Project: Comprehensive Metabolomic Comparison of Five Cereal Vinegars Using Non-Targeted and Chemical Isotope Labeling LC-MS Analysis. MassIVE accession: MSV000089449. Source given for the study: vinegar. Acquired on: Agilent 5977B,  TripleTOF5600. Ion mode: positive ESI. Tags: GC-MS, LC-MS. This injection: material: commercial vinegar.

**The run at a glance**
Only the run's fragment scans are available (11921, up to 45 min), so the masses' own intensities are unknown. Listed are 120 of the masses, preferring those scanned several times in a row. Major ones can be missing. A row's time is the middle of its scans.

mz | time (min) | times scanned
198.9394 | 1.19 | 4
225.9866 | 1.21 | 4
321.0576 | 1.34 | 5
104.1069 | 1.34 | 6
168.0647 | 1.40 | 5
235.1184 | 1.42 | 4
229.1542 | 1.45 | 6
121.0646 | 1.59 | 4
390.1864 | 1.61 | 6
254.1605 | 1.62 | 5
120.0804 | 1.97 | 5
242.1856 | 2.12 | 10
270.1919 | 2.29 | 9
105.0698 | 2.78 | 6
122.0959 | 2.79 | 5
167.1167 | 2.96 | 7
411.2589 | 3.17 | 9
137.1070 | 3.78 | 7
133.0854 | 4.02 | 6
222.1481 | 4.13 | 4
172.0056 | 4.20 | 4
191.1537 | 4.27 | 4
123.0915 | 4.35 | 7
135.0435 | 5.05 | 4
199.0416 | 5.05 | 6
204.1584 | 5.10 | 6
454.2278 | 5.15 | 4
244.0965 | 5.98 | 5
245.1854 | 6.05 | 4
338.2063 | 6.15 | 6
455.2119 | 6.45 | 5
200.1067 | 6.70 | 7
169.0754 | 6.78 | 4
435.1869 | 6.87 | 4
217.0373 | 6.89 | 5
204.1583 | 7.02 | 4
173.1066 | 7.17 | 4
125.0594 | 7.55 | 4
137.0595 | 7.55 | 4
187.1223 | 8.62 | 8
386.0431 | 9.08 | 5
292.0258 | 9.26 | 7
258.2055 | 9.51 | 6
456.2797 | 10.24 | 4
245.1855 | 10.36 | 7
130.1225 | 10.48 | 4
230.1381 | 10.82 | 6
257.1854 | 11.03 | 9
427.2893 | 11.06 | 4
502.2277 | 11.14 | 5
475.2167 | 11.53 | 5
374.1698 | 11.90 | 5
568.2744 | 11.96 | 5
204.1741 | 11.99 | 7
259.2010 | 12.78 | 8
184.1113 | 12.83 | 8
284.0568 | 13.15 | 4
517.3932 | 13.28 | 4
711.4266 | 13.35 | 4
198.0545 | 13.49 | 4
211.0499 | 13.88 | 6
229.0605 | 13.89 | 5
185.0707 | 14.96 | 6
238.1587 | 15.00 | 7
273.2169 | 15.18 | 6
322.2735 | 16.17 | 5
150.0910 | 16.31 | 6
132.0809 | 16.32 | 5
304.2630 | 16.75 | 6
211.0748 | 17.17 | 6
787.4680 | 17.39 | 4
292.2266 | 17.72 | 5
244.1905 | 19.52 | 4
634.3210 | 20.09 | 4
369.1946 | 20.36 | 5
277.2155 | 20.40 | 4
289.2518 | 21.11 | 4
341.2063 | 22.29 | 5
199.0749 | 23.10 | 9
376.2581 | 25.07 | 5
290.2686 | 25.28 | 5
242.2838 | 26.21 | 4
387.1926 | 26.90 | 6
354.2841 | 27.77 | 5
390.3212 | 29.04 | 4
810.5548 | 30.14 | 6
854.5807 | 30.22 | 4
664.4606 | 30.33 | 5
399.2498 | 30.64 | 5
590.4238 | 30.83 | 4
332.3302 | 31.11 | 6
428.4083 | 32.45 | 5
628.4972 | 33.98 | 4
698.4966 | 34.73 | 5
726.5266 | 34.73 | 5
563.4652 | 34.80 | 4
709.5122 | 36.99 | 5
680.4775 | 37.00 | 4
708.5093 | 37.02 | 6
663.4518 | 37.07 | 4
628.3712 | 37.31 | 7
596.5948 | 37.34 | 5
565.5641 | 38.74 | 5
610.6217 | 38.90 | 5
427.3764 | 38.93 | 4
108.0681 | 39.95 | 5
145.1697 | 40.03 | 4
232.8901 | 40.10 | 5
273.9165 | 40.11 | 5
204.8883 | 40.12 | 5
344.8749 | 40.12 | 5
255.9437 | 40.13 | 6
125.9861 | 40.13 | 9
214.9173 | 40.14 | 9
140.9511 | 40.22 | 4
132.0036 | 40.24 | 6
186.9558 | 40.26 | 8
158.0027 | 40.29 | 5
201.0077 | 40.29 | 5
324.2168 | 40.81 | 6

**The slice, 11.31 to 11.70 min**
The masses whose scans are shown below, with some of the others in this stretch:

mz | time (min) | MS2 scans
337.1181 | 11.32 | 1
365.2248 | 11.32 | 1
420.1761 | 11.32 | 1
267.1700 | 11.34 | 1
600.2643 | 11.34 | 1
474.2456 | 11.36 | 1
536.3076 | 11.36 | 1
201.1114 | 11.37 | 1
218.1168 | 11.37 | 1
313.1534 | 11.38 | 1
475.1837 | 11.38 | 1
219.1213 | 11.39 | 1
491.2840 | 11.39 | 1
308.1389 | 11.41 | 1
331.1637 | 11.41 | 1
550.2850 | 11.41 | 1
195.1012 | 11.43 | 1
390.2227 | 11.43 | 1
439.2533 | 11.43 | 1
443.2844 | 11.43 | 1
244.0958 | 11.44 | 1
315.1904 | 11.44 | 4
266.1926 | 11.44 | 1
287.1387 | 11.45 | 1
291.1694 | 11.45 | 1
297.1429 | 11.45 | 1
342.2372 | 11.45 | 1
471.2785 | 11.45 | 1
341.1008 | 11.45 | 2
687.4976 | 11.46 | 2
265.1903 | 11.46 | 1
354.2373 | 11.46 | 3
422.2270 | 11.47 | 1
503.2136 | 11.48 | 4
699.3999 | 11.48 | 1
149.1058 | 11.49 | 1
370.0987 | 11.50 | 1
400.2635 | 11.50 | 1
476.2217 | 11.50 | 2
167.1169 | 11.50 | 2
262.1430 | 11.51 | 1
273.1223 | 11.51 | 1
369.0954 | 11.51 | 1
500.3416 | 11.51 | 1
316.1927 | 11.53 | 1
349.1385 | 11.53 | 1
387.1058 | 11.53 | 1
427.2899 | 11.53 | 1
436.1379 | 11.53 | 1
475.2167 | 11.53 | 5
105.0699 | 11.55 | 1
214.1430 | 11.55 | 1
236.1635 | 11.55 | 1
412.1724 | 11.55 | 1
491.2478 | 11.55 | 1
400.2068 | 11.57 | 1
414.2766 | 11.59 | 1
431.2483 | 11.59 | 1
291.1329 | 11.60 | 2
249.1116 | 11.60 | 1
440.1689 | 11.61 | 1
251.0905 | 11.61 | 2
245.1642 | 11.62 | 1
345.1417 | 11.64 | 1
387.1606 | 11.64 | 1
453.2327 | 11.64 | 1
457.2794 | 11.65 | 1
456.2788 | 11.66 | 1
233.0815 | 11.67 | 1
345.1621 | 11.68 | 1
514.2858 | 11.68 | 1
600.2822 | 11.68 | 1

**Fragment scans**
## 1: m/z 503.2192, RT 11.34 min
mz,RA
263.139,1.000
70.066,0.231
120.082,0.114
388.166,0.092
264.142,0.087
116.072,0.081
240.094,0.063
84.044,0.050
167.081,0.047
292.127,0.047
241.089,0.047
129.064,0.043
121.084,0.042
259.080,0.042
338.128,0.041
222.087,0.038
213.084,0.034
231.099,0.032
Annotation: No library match. Formula: undetermined. By mass alone: 120.082 C8H10N+, 84.044 C4H6NO+, 70.066 C4H8N+. Often a marker: 70.066 (proline immonium); isomers are possible.

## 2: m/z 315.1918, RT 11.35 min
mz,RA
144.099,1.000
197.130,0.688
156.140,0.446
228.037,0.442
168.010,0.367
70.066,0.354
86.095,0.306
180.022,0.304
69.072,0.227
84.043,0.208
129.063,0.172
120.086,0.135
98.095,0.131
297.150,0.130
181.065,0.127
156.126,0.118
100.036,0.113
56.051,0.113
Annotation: Tentative composition C15H27N2O5+. This scan alone may not settle the call.

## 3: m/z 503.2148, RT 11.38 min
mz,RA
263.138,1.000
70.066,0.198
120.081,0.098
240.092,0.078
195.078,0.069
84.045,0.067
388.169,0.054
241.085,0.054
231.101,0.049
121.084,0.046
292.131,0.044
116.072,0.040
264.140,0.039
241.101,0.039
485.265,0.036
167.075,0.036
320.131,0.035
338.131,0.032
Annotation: Ion C24H31N4O8+, likely [M+H]+ of C24H30N4O8; structure open. This scan alone may not settle the call.
Assigned peaks:
- 70.066 C4H8N+
- 84.045 C4H6NO+
- 120.081 C8H10N+
- 195.078 C9H11N2O3+
- 231.101 C14H15O3+
- 263.138 C14H19N2O3+
- 388.169 C23H22N3O3+
Candidates, with the chance of each:
- O=C(O)CCC(NC(=O)C1CCC(=O)N1)C(=O)NC(Cc1ccccc1)C(=O)N1CCCC1C(=O)O as [M+H]+ (in silico) (0.10)
- NC(CCC(=O)O)C(=O)NC(CCC(=O)O)C(=O)NC(Cc1ccccc1)C(=O)N1CCCC1C(=O)O as [M+H-H2O]+ (in silico) (0.03)
- not listed (0.87)

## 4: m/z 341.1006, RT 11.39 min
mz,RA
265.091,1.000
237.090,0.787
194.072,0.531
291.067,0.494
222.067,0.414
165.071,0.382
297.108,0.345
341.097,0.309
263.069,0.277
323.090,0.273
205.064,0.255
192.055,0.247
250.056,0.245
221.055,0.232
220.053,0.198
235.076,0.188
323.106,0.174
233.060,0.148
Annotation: Ion C19H17O6+, likely [M+H]+ of C19H16O6; structure open.
Assigned peaks:
- 165.071 C13H9+
- 194.072 C14H10O+•
- 205.064 C15H9O+
- 220.053 C15H8O2+•
- 222.067 C15H10O2+•
- 233.060 C16H9O2+
- 235.076 C16H11O2+
- 237.090 C16H13O2+
- 263.069 C17H11O3+
- 291.067 C18H11O4+
- 323.090 C19H15O5+

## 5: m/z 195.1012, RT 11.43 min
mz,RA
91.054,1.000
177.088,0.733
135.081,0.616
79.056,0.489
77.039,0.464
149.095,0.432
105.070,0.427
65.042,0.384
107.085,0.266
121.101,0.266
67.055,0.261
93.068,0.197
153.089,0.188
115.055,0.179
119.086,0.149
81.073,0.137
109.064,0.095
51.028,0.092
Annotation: Ion C11H15O3+, likely [M+H]+ of C11H14O3; structure open.
Assigned peaks:
- 67.055 C5H7+
- 77.039 C6H5+
- 91.054 C7H7+
- 105.070 C8H9+
- 107.085 C8H11+
- 109.064 C7H9O+
- 115.055 C9H7+
- 119.086 C9H11+
- 121.101 C9H13+
- 135.081 C9H11O+
- 149.095 C10H13O+

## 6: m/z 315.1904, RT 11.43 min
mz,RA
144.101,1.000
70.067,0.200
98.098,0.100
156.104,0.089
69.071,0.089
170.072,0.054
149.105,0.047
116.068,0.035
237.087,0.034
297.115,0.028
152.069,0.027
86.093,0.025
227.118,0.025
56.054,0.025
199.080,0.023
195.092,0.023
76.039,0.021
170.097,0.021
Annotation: Ion C15H27N2O5+, likely [M+H]+ of C15H26N2O5; structure open. Likely class: Carboxylic acids and derivatives.
Assigned peaks:
- 98.098 C6H12N+
- 144.101 C7H14NO2+

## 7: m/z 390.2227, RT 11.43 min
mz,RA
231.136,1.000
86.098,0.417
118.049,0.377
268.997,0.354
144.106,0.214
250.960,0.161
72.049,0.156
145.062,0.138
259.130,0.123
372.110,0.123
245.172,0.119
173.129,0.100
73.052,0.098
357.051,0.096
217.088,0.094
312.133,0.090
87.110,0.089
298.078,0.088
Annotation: The ion is C17H32N3O7+. This scan alone may not settle the call.

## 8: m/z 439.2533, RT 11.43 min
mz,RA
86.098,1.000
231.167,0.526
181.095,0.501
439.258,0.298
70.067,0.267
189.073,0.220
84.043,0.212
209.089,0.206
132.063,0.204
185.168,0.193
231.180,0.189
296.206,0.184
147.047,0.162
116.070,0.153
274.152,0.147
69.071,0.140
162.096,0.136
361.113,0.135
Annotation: Tentative composition C21H35N4O6+. This ion alone may not settle the call.
Assigned peaks:
- 86.098 C5H12N+
- 116.070 C5H10NO2+
- 209.089 C5H13N4O5+
- 439.258 C21H35N4O6+ (precursor)

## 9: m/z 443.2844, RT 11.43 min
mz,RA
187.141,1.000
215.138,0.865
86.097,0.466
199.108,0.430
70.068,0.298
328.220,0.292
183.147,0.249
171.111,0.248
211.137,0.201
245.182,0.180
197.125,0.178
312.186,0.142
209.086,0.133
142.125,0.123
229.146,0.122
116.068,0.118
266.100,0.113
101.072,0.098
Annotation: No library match. Formula: undetermined. By mass alone: 101.072 C4H9N2O+, 86.097 C5H12N+. Often a marker: 86.097 (leucine or isoleucine immonium); isomers are possible.

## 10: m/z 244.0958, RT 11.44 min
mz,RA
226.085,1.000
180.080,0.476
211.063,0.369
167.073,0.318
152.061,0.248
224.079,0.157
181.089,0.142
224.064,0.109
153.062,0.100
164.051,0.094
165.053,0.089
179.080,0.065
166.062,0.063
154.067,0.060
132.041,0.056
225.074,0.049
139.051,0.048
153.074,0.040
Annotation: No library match. Formula: undetermined. Precursor loses H2O to 226.085, CH2O2 + H2O to 180.080.

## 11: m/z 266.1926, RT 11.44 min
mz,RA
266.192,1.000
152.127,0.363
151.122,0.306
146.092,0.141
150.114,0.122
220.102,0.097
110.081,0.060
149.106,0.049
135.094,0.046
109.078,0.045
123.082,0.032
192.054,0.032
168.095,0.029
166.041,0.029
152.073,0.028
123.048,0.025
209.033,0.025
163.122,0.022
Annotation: Tentative composition C15H25N2O2+. The selected precursor is its M+1 isotope peak.

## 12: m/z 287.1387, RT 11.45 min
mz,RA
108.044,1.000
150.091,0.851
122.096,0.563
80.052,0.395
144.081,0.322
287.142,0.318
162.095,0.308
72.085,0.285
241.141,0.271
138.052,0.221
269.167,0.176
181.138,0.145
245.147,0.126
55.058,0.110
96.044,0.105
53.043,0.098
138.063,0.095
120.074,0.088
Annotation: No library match. Candidate ion formulas, none certain: C16H19N2O3+ 0.29. By mass alone: 144.081 C10H10N+.

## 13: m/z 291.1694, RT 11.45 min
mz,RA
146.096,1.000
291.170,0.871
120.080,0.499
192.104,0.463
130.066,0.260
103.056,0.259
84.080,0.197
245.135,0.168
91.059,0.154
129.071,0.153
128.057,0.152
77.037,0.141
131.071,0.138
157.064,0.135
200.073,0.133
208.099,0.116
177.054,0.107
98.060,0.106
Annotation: Ion C16H23N2O3+, likely [M+H]+ of C16H22N2O3; structure open.
Assigned peaks:
- 84.080 C5H10N+
- 98.060 C5H8NO+
- 120.080 C8H10N+
- 129.071 C10H9+
- 130.066 C9H8N+
- 131.071 C6H11O3+
- 146.096 C10H12N+
- 157.064 C11H9O+
- 177.054 C10H9O3+
- 208.099 C14H12N2+•
- 291.170 C16H23N2O3+ (precursor)

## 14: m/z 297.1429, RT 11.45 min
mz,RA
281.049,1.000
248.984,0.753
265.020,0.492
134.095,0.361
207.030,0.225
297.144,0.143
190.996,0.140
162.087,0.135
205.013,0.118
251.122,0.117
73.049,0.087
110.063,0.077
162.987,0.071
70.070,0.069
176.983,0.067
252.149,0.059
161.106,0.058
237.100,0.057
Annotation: Likely siloxane background ion.

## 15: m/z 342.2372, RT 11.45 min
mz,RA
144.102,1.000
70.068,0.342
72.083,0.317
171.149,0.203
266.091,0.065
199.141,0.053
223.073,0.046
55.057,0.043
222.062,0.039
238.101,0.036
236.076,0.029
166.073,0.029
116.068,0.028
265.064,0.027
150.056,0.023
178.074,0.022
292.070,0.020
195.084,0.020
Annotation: Ion C17H32N3O4+, likely [M+H]+ of C17H31N3O4; structure open.
Assigned peaks:
- 144.102 C7H14NO2+
- 171.149 C9H19N2O+

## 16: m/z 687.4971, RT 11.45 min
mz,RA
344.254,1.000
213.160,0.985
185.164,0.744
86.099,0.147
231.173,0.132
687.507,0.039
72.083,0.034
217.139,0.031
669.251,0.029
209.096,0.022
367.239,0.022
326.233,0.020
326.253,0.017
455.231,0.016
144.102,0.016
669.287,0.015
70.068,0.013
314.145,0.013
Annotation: The ion is C34H67N6O8+. Likely class: Polypeptides.
Assigned peaks:
- 185.164 C10H21N2O+
- 213.160 C11H21N2O2+
- 231.173 C16H23O+
- 344.254 C17H34N3O4+
- 687.507 C34H67N6O8+ (precursor)

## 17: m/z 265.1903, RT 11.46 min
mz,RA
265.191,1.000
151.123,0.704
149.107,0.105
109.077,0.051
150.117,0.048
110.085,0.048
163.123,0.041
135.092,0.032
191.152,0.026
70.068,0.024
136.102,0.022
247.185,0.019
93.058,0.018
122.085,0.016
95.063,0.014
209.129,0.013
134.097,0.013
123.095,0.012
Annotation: The ion is C15H25N2O2+. Likely class: Carboxylic acids and derivatives.
Assigned peaks:
- 109.077 C6H9N2+
- 135.092 C8H11N2+
- 149.107 C9H13N2+
- 151.123 C9H15N2+
- 163.123 C10H15N2+
- 265.191 C15H25N2O2+ (precursor)

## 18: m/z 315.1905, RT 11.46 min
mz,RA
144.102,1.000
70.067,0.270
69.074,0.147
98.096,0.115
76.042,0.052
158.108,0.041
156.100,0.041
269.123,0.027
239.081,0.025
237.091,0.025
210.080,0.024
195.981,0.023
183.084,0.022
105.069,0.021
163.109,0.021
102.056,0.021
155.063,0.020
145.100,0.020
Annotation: Ion C15H27N2O5+, likely [M+H]+ of C15H26N2O5; structure open. Likely class: Carboxylic acids and derivatives.
Assigned peaks:
- 98.096 C6H12N+
- 144.102 C7H14NO2+

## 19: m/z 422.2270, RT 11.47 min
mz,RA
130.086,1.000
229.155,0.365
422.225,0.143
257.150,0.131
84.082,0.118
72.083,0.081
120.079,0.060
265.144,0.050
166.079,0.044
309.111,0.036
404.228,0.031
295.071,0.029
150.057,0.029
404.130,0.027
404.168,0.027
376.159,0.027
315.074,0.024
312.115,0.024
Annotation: Ion C21H32N3O6+, likely [M+H]+ of C21H31N3O6; structure open.
Assigned peaks:
- 84.082 C5H10N+
- 130.086 C6H12NO2+
- 229.155 C11H21N2O3+
- 257.150 C12H21N2O4+
- 265.144 C15H21O4+
- 422.225 C21H32N3O6+ (precursor)

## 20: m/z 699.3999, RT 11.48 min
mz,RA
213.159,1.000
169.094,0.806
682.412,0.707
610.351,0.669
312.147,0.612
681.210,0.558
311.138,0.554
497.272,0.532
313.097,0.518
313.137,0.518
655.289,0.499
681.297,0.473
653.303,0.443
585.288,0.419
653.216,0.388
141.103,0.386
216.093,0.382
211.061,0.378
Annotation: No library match. Formula: undetermined. By mass alone: 141.103 C7H13N2O+.

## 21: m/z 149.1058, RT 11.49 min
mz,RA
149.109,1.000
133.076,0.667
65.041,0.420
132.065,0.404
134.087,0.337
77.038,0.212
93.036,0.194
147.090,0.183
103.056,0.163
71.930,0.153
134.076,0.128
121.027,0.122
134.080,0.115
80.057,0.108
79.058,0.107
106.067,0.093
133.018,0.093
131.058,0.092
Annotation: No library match. Formula: undetermined. By mass alone: 133.076 C8H9N2+.

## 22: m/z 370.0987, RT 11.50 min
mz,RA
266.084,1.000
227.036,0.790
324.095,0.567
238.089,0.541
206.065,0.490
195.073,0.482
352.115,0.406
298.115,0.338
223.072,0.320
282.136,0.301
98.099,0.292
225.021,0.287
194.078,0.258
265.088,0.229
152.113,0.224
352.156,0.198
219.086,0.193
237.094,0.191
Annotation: The ion is C20H17O7+. The selected precursor is its M+1 isotope peak.

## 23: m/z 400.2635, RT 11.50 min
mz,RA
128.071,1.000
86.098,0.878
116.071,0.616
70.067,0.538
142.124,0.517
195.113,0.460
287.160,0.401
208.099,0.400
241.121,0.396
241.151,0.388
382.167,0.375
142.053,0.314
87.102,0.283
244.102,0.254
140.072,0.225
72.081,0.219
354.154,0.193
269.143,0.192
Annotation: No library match. Formula: undetermined. By mass alone: 128.071 C6H10NO2+, 116.071 C5H10NO2+, 72.081 C4H10N+.

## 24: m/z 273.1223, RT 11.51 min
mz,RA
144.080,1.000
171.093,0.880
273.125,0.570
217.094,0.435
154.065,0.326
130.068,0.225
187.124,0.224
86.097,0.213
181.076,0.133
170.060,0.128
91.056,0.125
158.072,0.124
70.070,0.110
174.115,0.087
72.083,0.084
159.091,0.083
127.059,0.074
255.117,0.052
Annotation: Ion C15H17N2O3+, likely [M+H]+ of C15H16N2O3; structure open.
Assigned peaks:
- 86.097 C5H12N+
- 144.080 C10H10N+
- 154.065 C11H8N+
- 158.072 C11H10O+•
- 159.091 C10H11N2+
- 170.060 C11H8NO+
- 171.093 C11H11N2+
- 181.076 C12H9N2+
- 187.124 C12H15N2+
- 273.125 C15H17N2O3+ (precursor)
Candidates for C15H16N2O3 [M+H]+, with the chance of each:
- COC(=O)C1Cc2c([nH]c3ccccc23)CN1C(C)=O (0.38)
- CCC(=O)N1Cc2[nH]c3ccccc3c2CC1C(=O)O (0.07)
- CCC(=O)N1CCc2c([nH]c3ccccc23)C1C(=O)O (0.06)
- not listed (0.49)

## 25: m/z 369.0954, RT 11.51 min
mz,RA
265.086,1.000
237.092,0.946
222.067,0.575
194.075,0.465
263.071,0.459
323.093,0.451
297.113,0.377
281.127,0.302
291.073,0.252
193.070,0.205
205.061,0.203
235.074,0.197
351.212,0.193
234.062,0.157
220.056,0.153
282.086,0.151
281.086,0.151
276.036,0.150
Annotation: The ion is C20H17O7+.
Assigned peaks:
- 222.067 C15H10O2+•
- 237.092 C16H13O2+
- 263.071 C17H11O3+
- 265.086 C17H13O3+
- 297.113 C18H17O4+
- 323.093 C19H15O5+

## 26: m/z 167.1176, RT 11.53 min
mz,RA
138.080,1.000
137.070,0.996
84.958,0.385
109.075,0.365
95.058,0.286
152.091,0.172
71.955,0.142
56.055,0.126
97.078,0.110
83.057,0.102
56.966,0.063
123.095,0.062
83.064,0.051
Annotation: The ion is C9H15N2O+. This scan alone may not settle the call.

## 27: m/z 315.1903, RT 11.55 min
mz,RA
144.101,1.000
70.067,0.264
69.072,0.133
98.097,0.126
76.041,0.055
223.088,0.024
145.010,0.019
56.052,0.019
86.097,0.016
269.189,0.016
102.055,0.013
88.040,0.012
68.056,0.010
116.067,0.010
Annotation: Ion C15H27N2O5+, likely [M+H]+ of C15H26N2O5; structure open. Likely class: Carboxylic acids and derivatives.
Assigned peaks:
- 98.097 C6H12N+
- 144.101 C7H14NO2+

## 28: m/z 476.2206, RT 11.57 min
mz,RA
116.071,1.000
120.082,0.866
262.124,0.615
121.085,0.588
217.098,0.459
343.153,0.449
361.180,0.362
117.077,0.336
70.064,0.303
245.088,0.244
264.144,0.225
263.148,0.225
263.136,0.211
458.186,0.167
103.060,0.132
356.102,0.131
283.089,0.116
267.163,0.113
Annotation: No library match. Formula: undetermined. By mass alone: 121.085 C5H13O3+, 120.082 C8H10N+, 116.071 C5H10NO2+, 70.064 C4H8N+. Often a marker: 120.082 (phenylalanine immonium), 70.064 (proline immonium); isomers are possible.

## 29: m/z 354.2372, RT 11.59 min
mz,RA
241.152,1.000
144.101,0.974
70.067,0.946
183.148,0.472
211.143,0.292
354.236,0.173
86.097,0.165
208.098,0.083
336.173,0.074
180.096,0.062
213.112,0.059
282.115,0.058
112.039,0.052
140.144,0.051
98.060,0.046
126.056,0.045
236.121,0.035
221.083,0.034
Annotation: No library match. Formula: undetermined. By mass alone: 140.144 C9H18N+, 112.039 C5H6NO2+, 86.097 C5H12N+. Often a marker: 86.097 (leucine or isoleucine immonium); isomers are possible.

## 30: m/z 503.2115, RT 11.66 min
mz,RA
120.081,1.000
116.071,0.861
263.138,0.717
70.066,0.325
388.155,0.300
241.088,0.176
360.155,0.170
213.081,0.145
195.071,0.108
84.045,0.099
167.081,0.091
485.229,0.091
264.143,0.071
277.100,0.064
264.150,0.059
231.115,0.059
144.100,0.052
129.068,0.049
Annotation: Ion C24H31N4O8+, likely [M+H]+ of C24H30N4O8; structure open. Likely class: Polypeptides.
Assigned peaks:
- 70.066 C4H8N+
- 84.045 C4H6NO+
- 116.071 C5H10NO2+
- 120.081 C8H10N+
- 167.081 C8H11N2O2+
- 195.071 C4H11N4O5+
- 231.115 C18H15+
- 241.088 C15H13O3+
- 263.138 C14H19N2O3+
- 264.150 C17H18N3+
- 277.100 C22H13+
- 360.155 C18H22N3O5+
- 388.155 C22H20N4O3+•
Candidates, with the chance of each:
- O=C(O)CCC(NC(=O)C1CCC(=O)N1)C(=O)NC(Cc1ccccc1)C(=O)N1CCCC1C(=O)O as [M+H]+ (in silico) (0.14)
- NC(CCC(=O)O)C(=O)NC(CCC(=O)O)C(=O)NC(Cc1ccccc1)C(=O)N1CCCC1C(=O)O as [M+H-H2O]+ (in silico) (0.04)
- not listed (0.82)

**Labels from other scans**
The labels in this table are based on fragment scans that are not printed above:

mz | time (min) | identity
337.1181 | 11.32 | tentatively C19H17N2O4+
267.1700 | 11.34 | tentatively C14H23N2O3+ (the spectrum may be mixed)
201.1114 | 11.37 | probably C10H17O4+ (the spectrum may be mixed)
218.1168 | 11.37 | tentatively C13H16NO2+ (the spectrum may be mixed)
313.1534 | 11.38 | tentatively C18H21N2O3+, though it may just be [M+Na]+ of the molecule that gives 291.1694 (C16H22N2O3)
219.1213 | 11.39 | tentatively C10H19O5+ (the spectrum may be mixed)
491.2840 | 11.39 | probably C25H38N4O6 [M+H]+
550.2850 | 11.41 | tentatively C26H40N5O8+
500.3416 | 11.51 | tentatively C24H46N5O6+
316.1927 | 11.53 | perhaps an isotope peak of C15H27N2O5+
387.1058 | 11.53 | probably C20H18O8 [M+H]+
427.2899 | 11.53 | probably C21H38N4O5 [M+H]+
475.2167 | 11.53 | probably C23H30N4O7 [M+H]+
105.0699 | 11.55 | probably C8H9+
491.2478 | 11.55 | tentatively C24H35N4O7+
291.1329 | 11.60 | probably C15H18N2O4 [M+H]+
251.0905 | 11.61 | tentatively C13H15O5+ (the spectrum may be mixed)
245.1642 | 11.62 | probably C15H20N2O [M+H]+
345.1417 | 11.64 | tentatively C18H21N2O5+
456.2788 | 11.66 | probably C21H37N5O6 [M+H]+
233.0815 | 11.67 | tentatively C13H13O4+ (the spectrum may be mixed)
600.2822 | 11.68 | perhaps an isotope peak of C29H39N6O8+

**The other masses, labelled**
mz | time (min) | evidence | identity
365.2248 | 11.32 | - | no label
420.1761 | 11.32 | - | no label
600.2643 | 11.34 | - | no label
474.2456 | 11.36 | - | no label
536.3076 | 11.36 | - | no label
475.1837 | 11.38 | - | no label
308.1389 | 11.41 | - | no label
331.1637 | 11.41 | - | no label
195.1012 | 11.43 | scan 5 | probably C11H14O3 [M+H]+
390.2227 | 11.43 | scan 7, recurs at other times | probably C17H32N3O7+ (perhaps background, or a peak's tail)
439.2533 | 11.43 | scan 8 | tentatively C21H35N4O6+
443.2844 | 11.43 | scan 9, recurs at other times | no label (perhaps background, or a peak's tail)
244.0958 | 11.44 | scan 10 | no label
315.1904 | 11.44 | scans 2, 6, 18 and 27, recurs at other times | probably C15H26N2O5 [M+H]+ (perhaps background, or a peak's tail)
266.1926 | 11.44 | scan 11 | perhaps an isotope peak of C15H25N2O2+
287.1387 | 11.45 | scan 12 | no label
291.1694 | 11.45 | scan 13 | probably C16H22N2O3 [M+H]+
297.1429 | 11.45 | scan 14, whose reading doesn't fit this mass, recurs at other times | no label (perhaps background, or a peak's tail)
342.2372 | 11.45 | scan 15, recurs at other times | probably C17H31N3O4 [M+H]+ (perhaps background, or a peak's tail)
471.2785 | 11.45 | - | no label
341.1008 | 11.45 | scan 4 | probably C19H16O6 [M+H]+
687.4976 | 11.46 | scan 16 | C34H67N6O8+
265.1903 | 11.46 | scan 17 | C15H25N2O2+
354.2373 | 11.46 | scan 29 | no label
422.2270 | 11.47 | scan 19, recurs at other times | probably C21H31N3O6 [M+H]+ (perhaps background, or a peak's tail)
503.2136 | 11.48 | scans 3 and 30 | probably C24H30N4O8 [M+H]+
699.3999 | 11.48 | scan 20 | no label
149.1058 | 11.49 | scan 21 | no label
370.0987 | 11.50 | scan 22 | perhaps an isotope peak of C20H17O7+
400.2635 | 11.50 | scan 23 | no label
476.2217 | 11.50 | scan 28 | no label
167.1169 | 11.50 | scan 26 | probably C9H15N2O+
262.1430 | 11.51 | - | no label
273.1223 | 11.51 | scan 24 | probably C15H16N2O3 [M+H]+
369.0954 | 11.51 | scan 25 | C20H17O7+
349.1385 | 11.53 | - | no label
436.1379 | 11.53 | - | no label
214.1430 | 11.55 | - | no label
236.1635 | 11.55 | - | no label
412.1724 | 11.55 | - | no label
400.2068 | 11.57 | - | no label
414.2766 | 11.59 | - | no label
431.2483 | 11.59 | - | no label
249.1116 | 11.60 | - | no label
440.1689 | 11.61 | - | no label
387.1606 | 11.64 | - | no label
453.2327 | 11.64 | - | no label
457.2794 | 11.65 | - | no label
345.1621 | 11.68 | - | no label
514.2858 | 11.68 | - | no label